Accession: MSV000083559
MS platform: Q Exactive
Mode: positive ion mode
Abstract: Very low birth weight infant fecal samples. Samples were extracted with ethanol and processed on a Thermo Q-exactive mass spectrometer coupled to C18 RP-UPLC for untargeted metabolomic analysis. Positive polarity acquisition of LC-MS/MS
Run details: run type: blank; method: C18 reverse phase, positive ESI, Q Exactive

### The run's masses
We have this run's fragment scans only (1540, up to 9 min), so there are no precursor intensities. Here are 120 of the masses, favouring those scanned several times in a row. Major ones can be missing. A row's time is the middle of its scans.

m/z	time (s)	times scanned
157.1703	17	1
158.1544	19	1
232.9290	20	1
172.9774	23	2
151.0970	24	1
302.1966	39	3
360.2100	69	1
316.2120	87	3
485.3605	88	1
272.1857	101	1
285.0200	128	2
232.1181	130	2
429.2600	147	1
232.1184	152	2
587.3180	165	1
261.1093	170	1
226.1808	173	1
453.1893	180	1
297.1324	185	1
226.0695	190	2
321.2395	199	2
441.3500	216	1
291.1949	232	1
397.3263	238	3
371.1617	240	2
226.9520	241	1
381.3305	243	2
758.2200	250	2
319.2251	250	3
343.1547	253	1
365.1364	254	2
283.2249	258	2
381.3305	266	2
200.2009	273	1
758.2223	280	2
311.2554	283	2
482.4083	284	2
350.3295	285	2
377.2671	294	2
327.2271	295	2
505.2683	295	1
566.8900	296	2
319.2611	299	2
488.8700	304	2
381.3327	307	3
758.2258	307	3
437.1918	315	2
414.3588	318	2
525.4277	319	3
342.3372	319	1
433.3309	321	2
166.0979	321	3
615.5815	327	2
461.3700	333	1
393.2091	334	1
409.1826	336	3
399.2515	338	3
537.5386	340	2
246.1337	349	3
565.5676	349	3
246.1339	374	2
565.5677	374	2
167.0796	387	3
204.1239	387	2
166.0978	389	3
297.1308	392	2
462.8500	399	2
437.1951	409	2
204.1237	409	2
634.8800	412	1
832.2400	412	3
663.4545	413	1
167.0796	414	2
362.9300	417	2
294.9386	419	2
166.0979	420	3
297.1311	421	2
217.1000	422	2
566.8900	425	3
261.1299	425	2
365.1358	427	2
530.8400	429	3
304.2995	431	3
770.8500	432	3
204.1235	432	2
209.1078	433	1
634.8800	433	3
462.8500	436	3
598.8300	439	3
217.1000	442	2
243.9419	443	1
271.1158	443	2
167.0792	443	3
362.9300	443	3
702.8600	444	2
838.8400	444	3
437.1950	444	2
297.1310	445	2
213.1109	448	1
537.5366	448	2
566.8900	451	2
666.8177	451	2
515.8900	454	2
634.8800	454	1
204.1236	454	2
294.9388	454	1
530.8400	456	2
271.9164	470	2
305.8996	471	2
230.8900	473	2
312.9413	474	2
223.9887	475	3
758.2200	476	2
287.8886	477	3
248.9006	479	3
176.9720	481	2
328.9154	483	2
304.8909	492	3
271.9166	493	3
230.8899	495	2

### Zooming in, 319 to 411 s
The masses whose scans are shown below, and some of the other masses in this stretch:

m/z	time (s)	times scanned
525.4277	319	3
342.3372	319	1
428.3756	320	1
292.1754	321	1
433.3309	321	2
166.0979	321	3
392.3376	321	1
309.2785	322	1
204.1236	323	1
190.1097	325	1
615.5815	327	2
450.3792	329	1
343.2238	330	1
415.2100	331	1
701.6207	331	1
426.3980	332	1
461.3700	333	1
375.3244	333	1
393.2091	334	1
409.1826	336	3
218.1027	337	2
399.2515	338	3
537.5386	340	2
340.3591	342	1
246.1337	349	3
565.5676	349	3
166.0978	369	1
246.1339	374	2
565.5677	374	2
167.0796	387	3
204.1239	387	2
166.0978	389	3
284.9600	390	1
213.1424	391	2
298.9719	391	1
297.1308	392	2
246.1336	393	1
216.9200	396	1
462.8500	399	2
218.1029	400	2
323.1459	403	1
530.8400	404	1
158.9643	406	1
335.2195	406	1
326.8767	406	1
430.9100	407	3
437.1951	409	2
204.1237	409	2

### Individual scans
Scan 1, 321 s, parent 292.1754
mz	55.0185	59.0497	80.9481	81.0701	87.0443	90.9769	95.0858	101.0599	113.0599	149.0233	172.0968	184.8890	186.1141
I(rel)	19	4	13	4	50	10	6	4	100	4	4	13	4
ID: Best ion formula, uncertain: C13H26NO6+.
Annotated peaks:
  55.0185: C3H3O+
  59.0497: C3H7O+
  81.0701: C6H9+
  87.0443: C4H7O2+
  95.0858: C7H11+
  101.0599: C5H9O2+
  113.0599: C6H9O2+
  149.0233: C8H5O3+
  172.0968: C8H14NO3+

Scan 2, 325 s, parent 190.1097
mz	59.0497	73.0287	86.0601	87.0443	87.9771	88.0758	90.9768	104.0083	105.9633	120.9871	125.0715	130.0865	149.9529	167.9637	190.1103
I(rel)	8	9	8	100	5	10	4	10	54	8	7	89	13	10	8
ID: Best ion formula, uncertain: C9H12N5+. This spectrum alone may not be enough to confirm it. Some main peaks are unassigned, so the spectrum may be mixed.

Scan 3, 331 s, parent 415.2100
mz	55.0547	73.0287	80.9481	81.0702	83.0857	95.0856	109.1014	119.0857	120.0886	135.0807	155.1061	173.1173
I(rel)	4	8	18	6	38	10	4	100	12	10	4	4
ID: Best ion formula, uncertain: C22H32NaO6+.
Annotated peaks:
  55.0547: C4H7+
  73.0287: C3H5O2+
  81.0702: C6H9+
  83.0857: C6H11+
  95.0856: C7H11+
  109.1014: C8H13+
  119.0857: C9H11+
  135.0807: C9H11O+
  155.1061: C9H15O2+
  173.1173: C9H17O3+

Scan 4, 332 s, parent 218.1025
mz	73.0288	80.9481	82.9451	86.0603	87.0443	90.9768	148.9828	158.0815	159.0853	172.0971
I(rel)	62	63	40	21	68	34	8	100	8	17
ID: C9H16NO5+; most likely C9H15NO5 as [M+H]+. No structure assigned.
Ranked candidates for C9H15NO5 [M+H]+:
  2-[2-acetyloxyethyl(formyl)amino]ethyl acetate, CC(=O)OCCN(C=O)CCOC(C)=O (0.11)
  not listed (0.89)
Annotated peaks:
  73.0288: C3H5O2+
  86.0603: C4H8NO+
  87.0443: C4H7O2+
  158.0815: C7H12NO3+ loss of C2H4O2
  172.0971: C8H14NO3+ loss of CH2O2

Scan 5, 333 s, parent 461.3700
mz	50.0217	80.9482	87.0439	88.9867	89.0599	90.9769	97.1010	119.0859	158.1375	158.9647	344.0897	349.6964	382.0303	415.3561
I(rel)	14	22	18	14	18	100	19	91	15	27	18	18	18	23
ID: Fragments with one fitting formula: 119.0859 C9H11+, 97.1010 C7H13+, 89.0599 C4H9O2+, 87.0439 C4H7O2+. Commonly read as 89.0599 (polyethylene glycol unit), though other structures fit.

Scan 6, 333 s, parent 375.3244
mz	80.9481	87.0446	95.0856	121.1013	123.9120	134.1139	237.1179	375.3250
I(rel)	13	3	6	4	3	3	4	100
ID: Best ion formula, uncertain: C23H44NaO2+. Another ion of the same compound would help confirm this.

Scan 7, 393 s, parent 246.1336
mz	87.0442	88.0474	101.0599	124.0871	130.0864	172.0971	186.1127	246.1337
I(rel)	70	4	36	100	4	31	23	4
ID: C11H20NO5+; most likely C11H19NO5 as [M+H]+. No structure assigned.
Ranked candidates for C11H19NO5 [M+H]+:
  CCC(=O)OCCN(CCOC(C)=O)C(C)=O (in silico) (0.14)
  CCC(=O)N(CCOC(C)=O)CCOC(C)=O (in silico) (0.05)
  not listed (0.81)
Annotated peaks:
  87.0442: C4H7O2+
  101.0599: C5H9O2+
  130.0864: C6H12NO2+
  172.0971: C8H14NO3+ loss of C3H6O2
  186.1127: C9H16NO3+ loss of C2H4O2
  246.1337: C11H20NO5+ precursor

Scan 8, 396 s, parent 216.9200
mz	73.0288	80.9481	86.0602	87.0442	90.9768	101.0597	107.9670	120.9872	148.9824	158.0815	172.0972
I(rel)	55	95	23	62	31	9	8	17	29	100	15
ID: No confident match or formula.

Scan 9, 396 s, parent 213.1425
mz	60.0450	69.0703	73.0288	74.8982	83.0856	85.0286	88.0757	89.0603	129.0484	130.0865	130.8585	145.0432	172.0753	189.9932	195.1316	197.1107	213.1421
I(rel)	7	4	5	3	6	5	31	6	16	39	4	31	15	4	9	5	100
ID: Mass differences fit H2O to 195.1316. Fragments with one fitting formula: 83.0856 C6H11+, 69.0703 C5H9+.

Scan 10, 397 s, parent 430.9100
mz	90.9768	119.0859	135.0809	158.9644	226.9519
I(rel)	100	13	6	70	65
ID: Likely salt cluster ion.

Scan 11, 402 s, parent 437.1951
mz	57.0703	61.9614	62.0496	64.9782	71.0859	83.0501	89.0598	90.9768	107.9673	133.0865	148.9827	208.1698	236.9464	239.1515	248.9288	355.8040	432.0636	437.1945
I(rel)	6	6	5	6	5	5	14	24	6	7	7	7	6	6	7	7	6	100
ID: Fragments with one fitting formula: 133.0865 C6H13O3+, 89.0598 C4H9O2+, 71.0859 C5H11+, 57.0703 C4H9+. Commonly read as 133.0865 (polyethylene glycol unit), 89.0598 (polyethylene glycol unit), though other structures fit.

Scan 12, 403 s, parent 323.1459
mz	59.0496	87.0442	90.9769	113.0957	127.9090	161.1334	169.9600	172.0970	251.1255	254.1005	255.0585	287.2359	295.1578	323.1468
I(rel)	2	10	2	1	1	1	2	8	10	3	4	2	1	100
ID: C15H24NaO6+; most likely C15H24O6 as [M+Na]+. No structure assigned. Another ion of the same compound would help confirm this.
Annotated peaks:
  59.0496: C3H7O+
  87.0442: C4H7O2+
  113.0957: C7H13O+
  161.1334: C12H17+
  251.1255: C12H20NaO4+ loss of C3H4O2
  323.1468: C15H24NaO6+ precursor

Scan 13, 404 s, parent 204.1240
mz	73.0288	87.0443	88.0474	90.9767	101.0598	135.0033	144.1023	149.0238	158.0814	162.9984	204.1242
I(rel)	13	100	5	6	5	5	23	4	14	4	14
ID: Best ion formula, uncertain: C9H18NO4+.
Annotated peaks:
  73.0288: C3H5O2+
  87.0443: C4H7O2+
  101.0598: C5H9O2+
  144.1023: C7H14NO2+ loss of C2H4O2
  158.0814: C7H12NO3+ loss of C2H6O
  204.1242: C9H18NO4+ precursor

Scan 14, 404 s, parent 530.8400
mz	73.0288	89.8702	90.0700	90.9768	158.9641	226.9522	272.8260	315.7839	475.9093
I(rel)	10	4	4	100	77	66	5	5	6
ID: Probably not a sample metabolite as such: salt cluster ion, C5H9O12Cl2Na7K+.

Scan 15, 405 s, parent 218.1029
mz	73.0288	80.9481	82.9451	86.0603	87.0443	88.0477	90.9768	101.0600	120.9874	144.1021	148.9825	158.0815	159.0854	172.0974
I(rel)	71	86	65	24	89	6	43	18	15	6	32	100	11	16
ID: C9H16NO5+; most likely C9H15NO5 as [M+H]+. No structure assigned.
Ranked candidates for C9H15NO5 [M+H]+:
  2-[2-acetyloxyethyl(formyl)amino]ethyl acetate, CC(=O)OCCN(C=O)CCOC(C)=O (0.11)
  not listed (0.89)
Annotated peaks:
  73.0288: C3H5O2+
  86.0603: C4H8NO+
  87.0443: C4H7O2+
  101.0600: C5H9O2+
  144.1021: C7H14NO2+ loss of C2H2O3
  158.0815: C7H12NO3+ loss of C2H4O2
  172.0974: C8H14NO3+ loss of CH2O2

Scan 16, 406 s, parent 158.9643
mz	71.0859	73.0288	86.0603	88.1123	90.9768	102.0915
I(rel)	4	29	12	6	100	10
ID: Unassigned.

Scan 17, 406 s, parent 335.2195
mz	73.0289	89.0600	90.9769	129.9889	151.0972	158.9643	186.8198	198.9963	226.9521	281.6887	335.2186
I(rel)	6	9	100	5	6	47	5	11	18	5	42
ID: Fragments with one fitting formula: 89.0600 C4H9O2+, 73.0289 C3H5O2+.

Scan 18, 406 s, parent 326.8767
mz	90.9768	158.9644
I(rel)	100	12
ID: Likely inorganic or metal-containing ion.

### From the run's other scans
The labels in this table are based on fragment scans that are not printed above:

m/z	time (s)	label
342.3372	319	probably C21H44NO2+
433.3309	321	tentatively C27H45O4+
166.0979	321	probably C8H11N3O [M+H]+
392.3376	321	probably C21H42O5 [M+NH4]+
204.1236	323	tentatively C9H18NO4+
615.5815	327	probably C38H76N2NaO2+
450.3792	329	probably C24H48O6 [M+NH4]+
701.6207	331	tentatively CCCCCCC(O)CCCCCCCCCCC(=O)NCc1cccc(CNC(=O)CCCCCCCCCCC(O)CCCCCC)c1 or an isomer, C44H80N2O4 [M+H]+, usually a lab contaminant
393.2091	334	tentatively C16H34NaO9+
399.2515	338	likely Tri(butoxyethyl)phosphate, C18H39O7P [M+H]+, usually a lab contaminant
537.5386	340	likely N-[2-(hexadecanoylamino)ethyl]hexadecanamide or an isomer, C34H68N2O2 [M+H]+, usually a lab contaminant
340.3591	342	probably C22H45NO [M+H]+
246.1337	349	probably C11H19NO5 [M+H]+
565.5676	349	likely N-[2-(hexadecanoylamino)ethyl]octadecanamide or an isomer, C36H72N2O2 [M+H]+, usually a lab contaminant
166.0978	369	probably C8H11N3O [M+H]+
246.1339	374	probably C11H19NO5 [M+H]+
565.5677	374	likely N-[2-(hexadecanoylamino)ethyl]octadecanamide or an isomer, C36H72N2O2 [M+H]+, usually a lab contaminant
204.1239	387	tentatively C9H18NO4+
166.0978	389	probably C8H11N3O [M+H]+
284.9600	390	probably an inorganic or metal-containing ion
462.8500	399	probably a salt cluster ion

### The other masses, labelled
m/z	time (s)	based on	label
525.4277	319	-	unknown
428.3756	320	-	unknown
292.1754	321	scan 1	tentatively C13H26NO6+
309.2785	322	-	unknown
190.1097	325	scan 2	tentatively C9H12N5+ (the spectrum may be mixed)
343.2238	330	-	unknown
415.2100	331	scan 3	tentatively C22H32NaO6+
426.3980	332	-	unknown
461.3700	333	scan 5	unknown
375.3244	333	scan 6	tentatively C23H44NaO2+
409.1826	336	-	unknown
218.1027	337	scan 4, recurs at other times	probably C9H15NO5 [M+H]+ (perhaps background, or a peak's tail)
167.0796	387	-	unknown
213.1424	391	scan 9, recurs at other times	unknown (perhaps background, or a peak's tail)
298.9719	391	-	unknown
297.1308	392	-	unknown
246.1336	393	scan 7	probably C11H19NO5 [M+H]+
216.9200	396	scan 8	unknown
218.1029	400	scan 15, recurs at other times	probably C9H15NO5 [M+H]+ (perhaps background, or a peak's tail)
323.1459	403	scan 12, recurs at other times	probably C15H24O6 [M+Na]+ (perhaps background, or a peak's tail)
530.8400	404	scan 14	probably a salt cluster ion
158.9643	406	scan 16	unknown
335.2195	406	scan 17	unknown
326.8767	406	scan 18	probably an inorganic or metal-containing ion
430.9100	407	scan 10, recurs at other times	probably a salt cluster ion (perhaps background, or a peak's tail)
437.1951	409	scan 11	unknown
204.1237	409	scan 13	tentatively C9H18NO4+